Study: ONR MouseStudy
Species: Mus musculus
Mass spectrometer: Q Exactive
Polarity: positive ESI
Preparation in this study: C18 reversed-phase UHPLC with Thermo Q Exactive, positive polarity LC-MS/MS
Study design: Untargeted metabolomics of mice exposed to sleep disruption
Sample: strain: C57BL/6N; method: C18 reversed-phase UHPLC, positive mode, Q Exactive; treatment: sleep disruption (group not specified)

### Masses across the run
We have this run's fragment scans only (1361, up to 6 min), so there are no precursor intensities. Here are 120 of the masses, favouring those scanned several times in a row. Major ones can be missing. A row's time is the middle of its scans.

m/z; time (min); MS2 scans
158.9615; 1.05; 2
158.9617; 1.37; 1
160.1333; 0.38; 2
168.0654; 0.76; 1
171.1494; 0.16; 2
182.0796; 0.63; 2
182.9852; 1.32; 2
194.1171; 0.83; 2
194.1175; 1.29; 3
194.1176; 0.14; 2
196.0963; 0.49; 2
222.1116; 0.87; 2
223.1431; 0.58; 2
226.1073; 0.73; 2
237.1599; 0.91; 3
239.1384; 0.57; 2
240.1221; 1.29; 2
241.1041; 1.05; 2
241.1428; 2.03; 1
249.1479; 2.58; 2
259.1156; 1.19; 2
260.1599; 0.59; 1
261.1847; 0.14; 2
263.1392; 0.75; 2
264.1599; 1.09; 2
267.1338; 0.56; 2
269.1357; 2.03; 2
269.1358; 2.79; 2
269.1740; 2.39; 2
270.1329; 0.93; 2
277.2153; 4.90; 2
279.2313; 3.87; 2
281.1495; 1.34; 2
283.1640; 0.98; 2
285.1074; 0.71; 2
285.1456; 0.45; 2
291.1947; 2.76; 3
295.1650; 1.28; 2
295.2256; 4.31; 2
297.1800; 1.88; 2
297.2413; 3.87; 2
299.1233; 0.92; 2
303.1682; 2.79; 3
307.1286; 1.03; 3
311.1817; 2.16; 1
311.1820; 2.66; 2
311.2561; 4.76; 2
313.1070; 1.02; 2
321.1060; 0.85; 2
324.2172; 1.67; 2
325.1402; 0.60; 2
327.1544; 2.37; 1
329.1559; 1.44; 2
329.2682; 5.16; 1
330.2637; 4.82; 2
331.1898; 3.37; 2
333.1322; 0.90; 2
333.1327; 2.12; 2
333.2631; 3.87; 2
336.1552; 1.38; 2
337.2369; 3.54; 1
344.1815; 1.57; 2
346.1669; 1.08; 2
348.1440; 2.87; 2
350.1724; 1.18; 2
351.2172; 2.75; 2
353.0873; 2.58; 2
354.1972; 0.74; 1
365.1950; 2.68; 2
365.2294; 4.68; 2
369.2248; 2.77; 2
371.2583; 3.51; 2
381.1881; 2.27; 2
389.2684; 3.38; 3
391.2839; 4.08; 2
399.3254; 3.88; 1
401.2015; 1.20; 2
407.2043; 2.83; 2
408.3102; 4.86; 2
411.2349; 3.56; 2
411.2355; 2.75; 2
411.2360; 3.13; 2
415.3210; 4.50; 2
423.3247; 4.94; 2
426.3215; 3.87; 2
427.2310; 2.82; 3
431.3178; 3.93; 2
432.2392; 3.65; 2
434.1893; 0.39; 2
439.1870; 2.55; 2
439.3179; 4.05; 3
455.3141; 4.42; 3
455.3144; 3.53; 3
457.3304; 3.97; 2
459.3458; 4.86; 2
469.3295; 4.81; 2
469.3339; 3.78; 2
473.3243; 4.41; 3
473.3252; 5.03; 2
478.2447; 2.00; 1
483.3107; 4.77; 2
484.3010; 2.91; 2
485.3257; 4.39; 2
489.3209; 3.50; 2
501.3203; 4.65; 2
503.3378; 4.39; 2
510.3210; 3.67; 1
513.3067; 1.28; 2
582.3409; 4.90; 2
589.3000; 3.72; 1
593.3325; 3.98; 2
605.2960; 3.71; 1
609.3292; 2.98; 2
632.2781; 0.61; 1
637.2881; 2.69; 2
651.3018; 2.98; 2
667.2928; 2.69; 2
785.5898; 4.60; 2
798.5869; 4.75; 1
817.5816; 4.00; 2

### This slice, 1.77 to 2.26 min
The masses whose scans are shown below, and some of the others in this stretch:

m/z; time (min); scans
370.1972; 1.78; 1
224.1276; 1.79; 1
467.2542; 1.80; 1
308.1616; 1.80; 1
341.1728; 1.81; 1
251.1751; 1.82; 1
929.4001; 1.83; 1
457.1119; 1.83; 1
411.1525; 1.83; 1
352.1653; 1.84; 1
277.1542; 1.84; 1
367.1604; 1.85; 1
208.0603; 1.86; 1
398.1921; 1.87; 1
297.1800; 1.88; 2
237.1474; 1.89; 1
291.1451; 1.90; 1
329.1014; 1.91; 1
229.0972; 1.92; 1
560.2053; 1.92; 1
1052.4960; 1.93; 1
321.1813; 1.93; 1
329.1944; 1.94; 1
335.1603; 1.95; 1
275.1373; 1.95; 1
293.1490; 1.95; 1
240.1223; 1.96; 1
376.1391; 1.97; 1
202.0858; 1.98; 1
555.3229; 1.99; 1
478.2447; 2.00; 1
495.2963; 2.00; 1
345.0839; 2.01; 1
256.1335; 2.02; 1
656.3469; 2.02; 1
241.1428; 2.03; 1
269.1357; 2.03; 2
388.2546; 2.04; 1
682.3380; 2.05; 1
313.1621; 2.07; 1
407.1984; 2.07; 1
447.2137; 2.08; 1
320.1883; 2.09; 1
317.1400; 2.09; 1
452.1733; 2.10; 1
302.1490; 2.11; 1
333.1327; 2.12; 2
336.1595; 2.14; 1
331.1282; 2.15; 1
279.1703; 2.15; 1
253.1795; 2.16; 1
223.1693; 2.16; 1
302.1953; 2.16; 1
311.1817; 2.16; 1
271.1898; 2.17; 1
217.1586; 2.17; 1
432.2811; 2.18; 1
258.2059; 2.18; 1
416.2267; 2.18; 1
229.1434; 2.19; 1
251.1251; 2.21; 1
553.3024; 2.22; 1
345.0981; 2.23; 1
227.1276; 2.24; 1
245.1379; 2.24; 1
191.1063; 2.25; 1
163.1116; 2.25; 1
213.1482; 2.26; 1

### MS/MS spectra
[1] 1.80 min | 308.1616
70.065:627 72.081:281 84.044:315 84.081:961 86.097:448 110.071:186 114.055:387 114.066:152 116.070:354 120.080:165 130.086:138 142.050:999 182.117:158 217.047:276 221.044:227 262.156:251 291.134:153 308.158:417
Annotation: The ion is C15H22N3O4+. (p = 0.98).
Peak formulas, by exact mass: 70.065: C4H8N+ | 72.081: C4H10N+ | 84.044: C4H6NO+ | 84.081: C5H10N+ | 86.097: C5H12N+ | 110.071: C5H8N3+ | 114.055: C5H8NO2+ | 114.066: C4H8N3O+ | 116.070: C5H10NO2+ | 120.080: C8H10N+ | 130.086: C6H12NO2+ | 142.050: C6H8NO3+ | 182.117: C10H16NO2+ | 262.156: C14H20N3O2+ (CH2O2 lost) | 291.134: C15H19N2O4+ (NH3 lost) | 308.158: C15H22N3O4+ (precursor)

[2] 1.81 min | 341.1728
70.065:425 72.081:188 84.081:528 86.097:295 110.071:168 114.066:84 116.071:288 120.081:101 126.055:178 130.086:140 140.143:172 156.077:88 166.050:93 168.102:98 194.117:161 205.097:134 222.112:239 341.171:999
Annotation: The ion is C16H25N2O6+. (p = 0.93).
Peak formulas, by exact mass: 70.065: C4H8N+ | 72.081: C4H10N+ | 84.081: C5H10N+ | 86.097: C5H12N+ | 116.071: C5H10NO2+ | 120.081: C8H10N+ | 126.055: C6H8NO2+ | 130.086: C6H12NO2+ | 140.143: C9H18N+ | 166.050: C8H8NO3+ | 168.102: C9H14NO2+ | 194.117: C11H16NO2+ | 205.097: C11H13N2O2+ | 222.112: C12H16NO3+ | 341.171: C16H25N2O6+ (precursor)
Candidates for C16H24N2O6 [M+H]+, with the chance of each: Miridesap, O=C(O)C1CCCN1C(=O)CCCCC(=O)N1CCCC1C(=O)O: 0.11 | something else: 0.89

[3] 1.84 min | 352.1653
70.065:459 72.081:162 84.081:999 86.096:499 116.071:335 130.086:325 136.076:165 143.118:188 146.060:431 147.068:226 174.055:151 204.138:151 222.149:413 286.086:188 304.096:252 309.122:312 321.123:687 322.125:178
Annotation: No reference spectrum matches. Tentative formulas, best first: C20H22N3O3+ 0.55. The first would be C20H21N3O3 as [M+H]+. If C20H22N3O3+: assigned product ions: 321.123 C19H17N2O3+, 309.122 C18H17N2O3+, 204.138 C13H18NO+, 174.055 C10H8NO2+, 146.060 C9H8NO+, 143.118 C7H15N2O+, 136.076 C8H10NO+, 130.086 C6H12NO2+, 116.071 C5H10NO2+, 86.096 C5H12N+, 84.081 C5H10N+, 72.081 C4H10N+, 70.065 C4H8N+. Mass differences fit CH5N to 321.123.

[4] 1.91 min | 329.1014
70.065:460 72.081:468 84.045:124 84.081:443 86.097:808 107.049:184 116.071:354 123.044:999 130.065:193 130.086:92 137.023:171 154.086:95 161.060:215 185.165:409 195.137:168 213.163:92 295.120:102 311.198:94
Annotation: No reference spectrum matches. No formula scored well. Small ions: 130.065 C9H8N+, 116.071 C5H10NO2+, 86.097 C5H12N+, 84.081 C5H10N+, 84.045 C4H6NO+, 72.081 C4H10N+, 70.065 C4H8N+. Often a marker: 130.065 (indole methylene), 86.097 (leucine or isoleucine immonium), 84.081 (lysine or pipecolate immonium); isomers are possible.

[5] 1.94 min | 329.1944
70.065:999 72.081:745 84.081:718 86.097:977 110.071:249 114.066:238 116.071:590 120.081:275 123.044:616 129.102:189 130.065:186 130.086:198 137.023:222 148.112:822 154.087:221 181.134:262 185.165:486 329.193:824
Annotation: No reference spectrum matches. No formula scored well. Small ions: 154.087 C8H12NO2+, 148.112 C10H14N+, 130.065 C9H8N+, 120.081 C8H10N+, 116.071 C5H10NO2+, 86.097 C5H12N+, 84.081 C5H10N+, 72.081 C4H10N+, 70.065 C4H8N+. Often a marker: 130.065 (indole methylene), 120.081 (phenylalanine immonium), 86.097 (leucine or isoleucine immonium); isomers are possible.

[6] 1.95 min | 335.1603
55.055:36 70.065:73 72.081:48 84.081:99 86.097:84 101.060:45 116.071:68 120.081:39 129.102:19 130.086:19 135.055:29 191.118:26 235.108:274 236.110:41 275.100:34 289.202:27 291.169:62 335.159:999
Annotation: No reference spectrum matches. Tentative formulas, best first: C17H23N2O5+ 0.76. The first would be C17H22N2O5 as [M+H]+. If C17H23N2O5+: assigned product ions: 291.169 C16H23N2O3+, 235.108 C12H15N2O3+, 191.118 C11H15N2O+, 135.055 C7H7N2O+, 130.086 C6H12NO2+, 129.102 C6H13N2O+, 120.081 C8H10N+, 116.071 C5H10NO2+, 101.060 C5H9O2+, 86.097 C5H12N+, 84.081 C5H10N+, 72.081 C4H10N+, 70.065 C4H8N+, 55.055 C4H7+. Mass differences fit CO2 to 291.169.

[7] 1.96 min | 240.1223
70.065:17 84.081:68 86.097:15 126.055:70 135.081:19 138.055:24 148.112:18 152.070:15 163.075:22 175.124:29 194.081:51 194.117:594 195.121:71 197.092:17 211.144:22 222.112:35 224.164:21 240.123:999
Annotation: Ion C12H18NO4+, likely [M+H]+ of C12H17NO4; structure open. (p = 0.97).
Peak formulas, by exact mass: 84.081: C5H10N+ | 126.055: C6H8NO2+ | 194.081: C10H12NO3+ (C2H6O lost) | 194.117: C11H16NO2+ (CH2O2 lost) | 222.112: C12H16NO3+ (H2O lost) | 240.123: C12H18NO4+ (precursor)

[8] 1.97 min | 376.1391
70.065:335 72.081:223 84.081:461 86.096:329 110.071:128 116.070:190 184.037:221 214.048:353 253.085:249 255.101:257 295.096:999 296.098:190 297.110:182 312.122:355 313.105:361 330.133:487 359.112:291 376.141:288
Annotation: The ion is C19H22NO7+. (p = 0.98).
Peak formulas, by exact mass: 70.065: C4H8N+ | 72.081: C4H10N+ | 84.081: C5H10N+ | 86.096: C5H12N+ | 116.070: C5H10NO2+ | 184.037: C8H8O5+• | 214.048: C9H10O6+• | 253.085: C16H13O3+ | 255.101: C16H15O3+ | 295.096: C18H15O4+ | 297.110: C18H17O4+ (CH5NO3 lost) | 312.122: C18H18NO4+ (CH2O2 + H2O lost) | 330.133: C18H20NO5+ (CH2O2 lost) | 359.112: C19H19O7+ (NH3 lost) | 376.141: C19H22NO7+ (precursor)

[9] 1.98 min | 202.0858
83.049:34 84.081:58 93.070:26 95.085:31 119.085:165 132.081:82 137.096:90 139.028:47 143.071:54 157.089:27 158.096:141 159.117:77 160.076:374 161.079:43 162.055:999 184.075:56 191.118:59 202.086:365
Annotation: Best ion formula, uncertain: C12H12NO2+. (p = 0.68).
Peak formulas, by exact mass: 119.085: C9H11+ (C3HNO2 lost) | 132.081: C9H10N+ (C3H2O2 lost) | 158.096: C11H12N+ (CO2 lost) | 160.076: C10H10NO+ (C2H2O lost) | 162.055: C9H8NO2+ (C3H4 lost) | 184.075: C12H10NO+ (H2O lost) | 202.086: C12H12NO2+ (precursor)

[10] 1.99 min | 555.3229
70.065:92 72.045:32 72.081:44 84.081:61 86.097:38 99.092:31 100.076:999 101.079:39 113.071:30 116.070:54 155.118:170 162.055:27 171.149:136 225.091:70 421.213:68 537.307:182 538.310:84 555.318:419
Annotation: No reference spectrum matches. No formula scored well. Small ions: 116.070 C5H10NO2+, 84.081 C5H10N+, 70.065 C4H8N+.

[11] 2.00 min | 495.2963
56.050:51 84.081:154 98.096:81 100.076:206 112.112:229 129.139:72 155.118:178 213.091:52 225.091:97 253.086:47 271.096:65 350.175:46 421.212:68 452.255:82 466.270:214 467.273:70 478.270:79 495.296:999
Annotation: Ion C28H39N4O4+, likely [M+H]+ of C28H38N4O4; structure open. (p = 0.98).
Peak formulas, by exact mass: 56.050: C3H6N+ | 84.081: C5H10N+ | 98.096: C6H12N+ | 100.076: C5H10NO+ | 112.112: C7H14N+ | 129.139: C7H17N2+ | 155.118: C8H15N2O+ | 213.091: C14H13O2+ | 225.091: C15H13O2+ | 253.086: C16H13O3+ | 350.175: C22H24NO3+ | 421.212: C25H29N2O4+ (C3H10N2 lost) | 452.255: C26H34N3O4+ (C2H5N lost) | 466.270: C27H36N3O4+ (CH3N lost) | 478.270: C28H36N3O4+ (NH3 lost) | 495.296: C28H39N4O4+ (precursor)
Candidates for C28H38N4O4 [M+H]+, with the chance of each: O=C1CC2NCCCNCCCCN(CCCN1)C(=O)CCc1ccc(O)c(c1)Oc1ccc2cc1 (in silico): 0.18 | something else: 0.82

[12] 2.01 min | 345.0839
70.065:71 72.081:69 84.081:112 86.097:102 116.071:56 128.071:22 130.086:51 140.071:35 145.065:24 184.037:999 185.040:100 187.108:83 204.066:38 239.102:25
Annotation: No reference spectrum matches. Tentative formulas, best first: C13H18N2O7P+ 0.28. Small ions: 116.071 C5H10NO2+, 86.097 C5H12N+, 84.081 C5H10N+, 72.081 C4H10N+, 70.065 C4H8N+.

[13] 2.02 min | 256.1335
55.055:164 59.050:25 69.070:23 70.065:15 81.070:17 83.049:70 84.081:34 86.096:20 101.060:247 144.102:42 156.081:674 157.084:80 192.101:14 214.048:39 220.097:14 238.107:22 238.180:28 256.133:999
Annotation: Ion C16H18NO2+, likely [M]+ of C16H18NO2; structure open. (p = 0.91).
Peak formulas, by exact mass: 55.055: C4H7+ | 83.049: C5H7O+ | 84.081: C5H10N+ | 101.060: C5H9O2+ | 156.081: C11H10N+ | 256.133: C16H18NO2+ (precursor)
Candidates for C16H18NO2 [M]+, with the chance of each: O=C(O)CCCC[n+]1ccc(-c2ccccc2)cc1 (in silico): 0.18 | O=C(O)CCCC[n+]1cccc(-c2ccccc2)c1 (in silico): 0.03 | something else: 0.79

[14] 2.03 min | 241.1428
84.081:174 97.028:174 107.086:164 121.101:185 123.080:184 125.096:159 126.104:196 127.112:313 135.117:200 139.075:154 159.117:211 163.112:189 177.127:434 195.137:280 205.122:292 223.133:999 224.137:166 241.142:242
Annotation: C13H21O4+ fits the precursor's mass; [M+H]+ of C13H20O4. Structure not assigned.
Peak formulas, by exact mass: 97.028: C5H5O2+ | 107.086: C8H11+ | 123.080: C8H11O+ | 125.096: C8H13O+ | 127.112: C8H15O+ | 135.117: C10H15+ | 139.075: C8H11O2+ | 159.117: C12H15+ | 163.112: C11H15O+ (C2H6O3 lost) | 177.127: C12H17O+ (CH2O2 + H2O lost) | 195.137: C12H19O2+ (CH2O2 lost) | 205.122: C13H17O2+ (2 H2O lost) | 223.133: C13H19O3+ (H2O lost) | 241.142: C13H21O4+ (precursor)

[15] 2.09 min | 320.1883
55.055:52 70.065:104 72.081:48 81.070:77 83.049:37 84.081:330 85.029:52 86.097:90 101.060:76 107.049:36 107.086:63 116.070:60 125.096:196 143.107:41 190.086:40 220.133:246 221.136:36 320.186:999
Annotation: Best ion formula, uncertain: C18H26NO4+. (p = 0.64).
Peak formulas, by exact mass: 55.055: C4H7+ | 70.065: C4H8N+ | 72.081: C4H10N+ | 81.070: C6H9+ | 83.049: C5H7O+ | 84.081: C5H10N+ | 85.029: C4H5O2+ | 86.097: C5H12N+ | 101.060: C5H9O2+ | 107.049: C7H7O+ | 107.086: C8H11+ | 116.070: C5H10NO2+ | 125.096: C8H13O+ | 143.107: C8H15O2+ | 190.086: C11H12NO2+ | 220.133: C13H18NO2+ | 320.186: C18H26NO4+ (precursor)

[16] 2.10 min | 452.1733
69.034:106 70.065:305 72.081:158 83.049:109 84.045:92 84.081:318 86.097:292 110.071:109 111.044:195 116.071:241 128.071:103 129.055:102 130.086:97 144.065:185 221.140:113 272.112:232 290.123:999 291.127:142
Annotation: The ion is C18H30NO12+. (p = 0.91).
Peak formulas, by exact mass: 69.034: C4H5O+ | 70.065: C4H8N+ | 72.081: C4H10N+ | 83.049: C5H7O+ | 84.045: C4H6NO+ | 84.081: C5H10N+ | 86.097: C5H12N+ | 111.044: C6H7O2+ | 116.071: C5H10NO2+ | 128.071: C6H10NO2+ | 129.055: C6H9O3+ | 130.086: C6H12NO2+ | 144.065: C6H10NO3+ | 221.140: C10H21O5+ | 272.112: C12H18NO6+ | 290.123: C12H20NO7+

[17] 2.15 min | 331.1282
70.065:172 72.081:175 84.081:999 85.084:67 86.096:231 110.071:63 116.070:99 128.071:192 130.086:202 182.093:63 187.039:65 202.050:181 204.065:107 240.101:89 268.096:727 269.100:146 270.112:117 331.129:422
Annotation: Level 4: C17H18N2O5 | [M+H]+.
Peak formulas, by exact mass: 70.065: C4H8N+ | 72.081: C4H10N+ | 84.081: C5H10N+ | 86.096: C5H12N+ | 116.070: C5H10NO2+ | 128.071: C6H10NO2+ | 130.086: C6H12NO2+ | 187.039: C11H7O3+ | 202.050: C11H8NO3+ | 204.065: C11H10NO3+ | 240.101: C15H14NO2+ (C2H5NO3 lost) | 268.096: C16H14NO3+ (CH5NO2 lost) | 270.112: C16H16NO3+ (CH3NO2 lost) | 331.129: C17H19N2O5+ (precursor)

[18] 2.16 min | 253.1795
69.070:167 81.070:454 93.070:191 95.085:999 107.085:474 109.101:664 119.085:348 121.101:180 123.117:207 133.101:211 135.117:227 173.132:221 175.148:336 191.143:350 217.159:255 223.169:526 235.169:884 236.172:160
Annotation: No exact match. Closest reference: 5-hydroxyculmorin, CC1(C)C(O)CCC2(C)C3C(O)CC2(C)C(O)C31 ([M+H-H2O]+ 237.1849), shifted by +15.9949 (+O). That gives C15H25O3+. Treat the relationship as a lead only.
Peak formulas, by exact mass: 69.070: C5H9+ | 81.070: C6H9+ | 93.070: C7H9+ | 95.085: C7H11+ | 107.085: C8H11+ | 109.101: C8H13+ | 119.085: C9H11+ | 123.117: C9H15+ | 135.117: C10H15+ | 173.132: C13H17+ | 175.148: C13H19+ (C2H6O3 lost) | 191.143: C13H19O+ (C2H6O2 lost) | 217.159: C15H21O+ (2 H2O lost) | 235.169: C15H23O2+ (H2O lost)

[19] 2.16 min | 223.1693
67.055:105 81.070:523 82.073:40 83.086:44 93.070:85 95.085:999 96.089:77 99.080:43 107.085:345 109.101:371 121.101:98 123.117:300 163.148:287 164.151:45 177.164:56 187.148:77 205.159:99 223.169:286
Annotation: The ion is C14H23O2+. (p = 1.00).
Peak formulas, by exact mass: 67.055: C5H7+ | 81.070: C6H9+ | 83.086: C6H11+ | 93.070: C7H9+ | 95.085: C7H11+ | 99.080: C6H11O+ | 107.085: C8H11+ | 109.101: C8H13+ | 123.117: C9H15+ | 163.148: C12H19+ (C2H4O2 lost) | 177.164: C13H21+ (CH2O2 lost) | 187.148: C14H19+ (2 H2O lost) | 205.159: C14H21O+ (H2O lost) | 223.169: C14H23O2+ (precursor)

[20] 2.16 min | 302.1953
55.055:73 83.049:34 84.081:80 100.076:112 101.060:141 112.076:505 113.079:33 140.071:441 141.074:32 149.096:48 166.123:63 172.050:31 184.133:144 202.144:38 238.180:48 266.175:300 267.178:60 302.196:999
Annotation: Ion C15H28NO5+, likely [M+H]+ of C15H27NO5; structure open. (p = 0.91).
Peak formulas, by exact mass: 55.055: C4H7+ | 83.049: C5H7O+ | 84.081: C5H10N+ | 100.076: C5H10NO+ | 101.060: C5H9O2+ | 112.076: C6H10NO+ | 140.071: C7H10NO2+ | 149.096: C10H13O+ | 166.123: C10H16NO+ | 184.133: C10H18NO2+ | 202.144: C10H20NO3+ | 238.180: C14H24NO2+ (CH2O2 + H2O lost) | 266.175: C15H24NO3+ (2 H2O lost) | 302.196: C15H28NO5+ (precursor)

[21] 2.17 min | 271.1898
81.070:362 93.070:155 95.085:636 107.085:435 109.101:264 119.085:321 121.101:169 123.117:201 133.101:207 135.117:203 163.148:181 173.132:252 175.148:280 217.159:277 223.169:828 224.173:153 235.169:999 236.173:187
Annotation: Ion C15H27O4+, likely [M+H]+ of C15H26O4; structure open. (p = 0.91).
Peak formulas, by exact mass: 81.070: C6H9+ | 93.070: C7H9+ | 95.085: C7H11+ | 107.085: C8H11+ | 109.101: C8H13+ | 119.085: C9H11+ | 123.117: C9H15+ | 135.117: C10H15+ | 163.148: C12H19+ | 173.132: C13H17+ | 175.148: C13H19+ | 217.159: C15H21O+ (3 H2O lost) | 223.169: C14H23O2+ (CH4O2 lost) | 235.169: C15H23O2+ (2 H2O lost)
Candidates for C15H26O4 [M+H]+, with the chance of each: CC1CCC2C(C)(C)CC(C)(CO)C2(O)C1C(=O)O: 0.05 | CC1(CO)C(O)CCC2(C)C1CCCC21OCCO1: 0.05 | something else: 0.90

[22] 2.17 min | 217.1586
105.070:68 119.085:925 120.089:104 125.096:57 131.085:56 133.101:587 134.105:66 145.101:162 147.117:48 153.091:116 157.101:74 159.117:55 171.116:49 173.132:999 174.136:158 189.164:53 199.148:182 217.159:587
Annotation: The ion is C15H21O+. (p = 1.00).
Peak formulas, by exact mass: 105.070: C8H9+ | 119.085: C9H11+ (C6H10O lost) | 125.096: C8H13O+ (C7H8 lost) | 131.085: C10H11+ (C5H10O lost) | 145.101: C11H13+ (C4H8O lost) | 147.117: C11H15+ (C4H6O lost) | 157.101: C12H13+ (C3H8O lost) | 159.117: C12H15+ (C3H6O lost) | 171.116: C13H15+ (C2H6O lost) | 173.132: C13H17+ (C2H4O lost) | 189.164: C14H21+ (CO lost) | 199.148: C15H19+ (H2O lost) | 217.159: C15H21O+ (precursor)

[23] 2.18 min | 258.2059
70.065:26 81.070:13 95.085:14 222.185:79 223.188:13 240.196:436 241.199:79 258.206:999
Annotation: Ion C14H28NO3+, likely [M+H]+ of C14H27NO3; structure open. (p = 0.95).
Peak formulas, by exact mass: 70.065: C4H8N+ | 222.185: C14H24NO+ (2 H2O lost) | 240.196: C14H26NO2+ (H2O lost) | 258.206: C14H28NO3+ (precursor)
Candidates for C14H27NO3 [M+H]+, with the chance of each: CC1NC(CCCCCCCC(=O)O)CCC1O: 0.21 | something else: 0.79

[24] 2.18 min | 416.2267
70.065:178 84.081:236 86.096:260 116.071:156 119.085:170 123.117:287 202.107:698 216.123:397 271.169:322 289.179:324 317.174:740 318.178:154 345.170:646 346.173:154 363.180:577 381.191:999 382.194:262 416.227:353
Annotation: The ion is C20H34NO8+. (p = 0.99).
Peak formulas, by exact mass: 119.085: C9H11+ | 123.117: C9H15+ | 202.107: C9H16NO4+ | 216.123: C10H18NO4+ | 271.169: C18H23O2+ | 289.179: C18H25O3+ | 317.174: C19H25O4+ | 345.170: C20H25O5+ | 363.180: C20H27O6+ (2 H2O + NH3 lost) | 381.191: C20H29O7+ (H2O + NH3 lost) | 416.227: C20H34NO8+ (precursor)

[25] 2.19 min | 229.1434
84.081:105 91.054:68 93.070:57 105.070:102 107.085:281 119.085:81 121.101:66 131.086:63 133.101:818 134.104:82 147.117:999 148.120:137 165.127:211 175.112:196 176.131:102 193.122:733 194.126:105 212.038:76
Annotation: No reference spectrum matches. No formula scored well. Mass differences fit 2 H2O to 193.122, 3 H2O to 175.112, CH2O2 + H2O to 165.127. Small ions: 107.085 C8H11+, 93.070 C7H9+, 84.081 C5H10N+.

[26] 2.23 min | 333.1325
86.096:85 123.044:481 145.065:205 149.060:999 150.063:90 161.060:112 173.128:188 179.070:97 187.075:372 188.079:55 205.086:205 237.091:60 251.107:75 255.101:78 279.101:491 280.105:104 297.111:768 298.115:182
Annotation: The ion is C18H21O6+. (p = 1.00).
Peak formulas, by exact mass: 123.044: C7H7O2+ | 145.065: C10H9O+ | 149.060: C9H9O2+ | 161.060: C10H9O2+ | 179.070: C10H11O3+ | 187.075: C12H11O2+ | 205.086: C12H13O3+ | 237.091: C16H13O2+ | 251.107: C17H15O2+ | 255.101: C16H15O3+ (C2H6O3 lost) | 279.101: C18H15O3+ (3 H2O lost) | 297.111: C18H17O4+ (2 H2O lost)

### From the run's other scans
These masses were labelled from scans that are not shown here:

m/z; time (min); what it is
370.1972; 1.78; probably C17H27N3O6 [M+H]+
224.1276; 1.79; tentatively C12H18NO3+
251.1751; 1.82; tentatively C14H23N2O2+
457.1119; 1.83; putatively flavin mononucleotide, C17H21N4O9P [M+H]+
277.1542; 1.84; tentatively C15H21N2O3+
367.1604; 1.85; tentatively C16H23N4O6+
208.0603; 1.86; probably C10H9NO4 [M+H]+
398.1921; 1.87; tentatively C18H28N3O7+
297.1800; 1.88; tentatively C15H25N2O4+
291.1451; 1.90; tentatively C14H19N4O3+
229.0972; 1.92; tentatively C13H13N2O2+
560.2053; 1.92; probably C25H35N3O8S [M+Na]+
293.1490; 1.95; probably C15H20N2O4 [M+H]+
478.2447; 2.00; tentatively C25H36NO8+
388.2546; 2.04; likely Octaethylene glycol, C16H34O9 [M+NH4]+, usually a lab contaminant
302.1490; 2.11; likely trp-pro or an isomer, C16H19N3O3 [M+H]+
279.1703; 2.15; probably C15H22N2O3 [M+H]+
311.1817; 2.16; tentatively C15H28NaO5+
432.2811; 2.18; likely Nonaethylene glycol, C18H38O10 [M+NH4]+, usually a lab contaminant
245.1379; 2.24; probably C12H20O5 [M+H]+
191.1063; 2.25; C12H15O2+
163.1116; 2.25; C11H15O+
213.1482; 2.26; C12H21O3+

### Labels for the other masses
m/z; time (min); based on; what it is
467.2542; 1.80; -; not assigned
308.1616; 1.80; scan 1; C15H22N3O4+
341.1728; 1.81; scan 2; C16H25N2O6+
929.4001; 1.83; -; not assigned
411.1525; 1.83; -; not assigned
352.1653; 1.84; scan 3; not assigned
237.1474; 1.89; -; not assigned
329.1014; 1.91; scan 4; not assigned
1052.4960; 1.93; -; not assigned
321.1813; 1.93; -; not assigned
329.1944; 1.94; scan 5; not assigned
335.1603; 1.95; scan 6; not assigned
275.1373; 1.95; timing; probably [M+H-H2O]+ of the molecule that gives 293.1490 (C15H20N2O4)
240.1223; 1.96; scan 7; probably C12H17NO4 [M+H]+
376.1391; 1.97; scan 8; C19H22NO7+
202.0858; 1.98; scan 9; tentatively C12H12NO2+
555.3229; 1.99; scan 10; not assigned
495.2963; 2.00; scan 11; probably C28H38N4O4 [M+H]+
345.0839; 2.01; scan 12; not assigned
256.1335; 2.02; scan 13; probably C16H18NO2 [M]+
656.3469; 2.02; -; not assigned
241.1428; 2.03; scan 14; probably C13H20O4 [M+H]+
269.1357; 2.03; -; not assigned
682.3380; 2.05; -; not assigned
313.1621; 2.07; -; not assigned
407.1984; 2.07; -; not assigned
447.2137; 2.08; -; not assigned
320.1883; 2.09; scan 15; tentatively C18H26NO4+
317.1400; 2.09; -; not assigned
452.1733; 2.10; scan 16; C18H30NO12+
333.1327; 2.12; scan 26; C18H21O6+
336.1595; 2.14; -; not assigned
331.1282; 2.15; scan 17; probably C17H18N2O5 [M+H]+
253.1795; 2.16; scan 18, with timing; probably [M+H-H2O]+ of the molecule that gives 271.1898 (C15H26O4)
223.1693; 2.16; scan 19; C14H23O2+
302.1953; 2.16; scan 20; probably C15H27NO5 [M+H]+
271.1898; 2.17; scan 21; probably C15H26O4 [M+H]+
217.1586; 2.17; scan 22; C15H21O+
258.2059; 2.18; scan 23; probably C14H27NO3 [M+H]+
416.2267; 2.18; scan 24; C20H34NO8+
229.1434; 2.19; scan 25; not assigned
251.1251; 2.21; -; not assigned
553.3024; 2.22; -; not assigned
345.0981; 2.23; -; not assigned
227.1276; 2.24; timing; probably [M+H-H2O]+ of the molecule that gives 245.1379 (C12H20O5)

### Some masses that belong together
- At 1.95 min, 2 masses probably come from one molecule, C15H20N2O4: 293.1490 [M+H]+ and 275.1373 [M+H-H2O]+.
- At 2.17 min, 2 masses probably come from one molecule, C15H26O4: 271.1898 [M+H]+ and 253.1795 [M+H-H2O]+.
- At 2.24 min, 2 masses probably come from one molecule, C12H20O5: 245.1379 [M+H]+ and 227.1276 [M+H-H2O]+.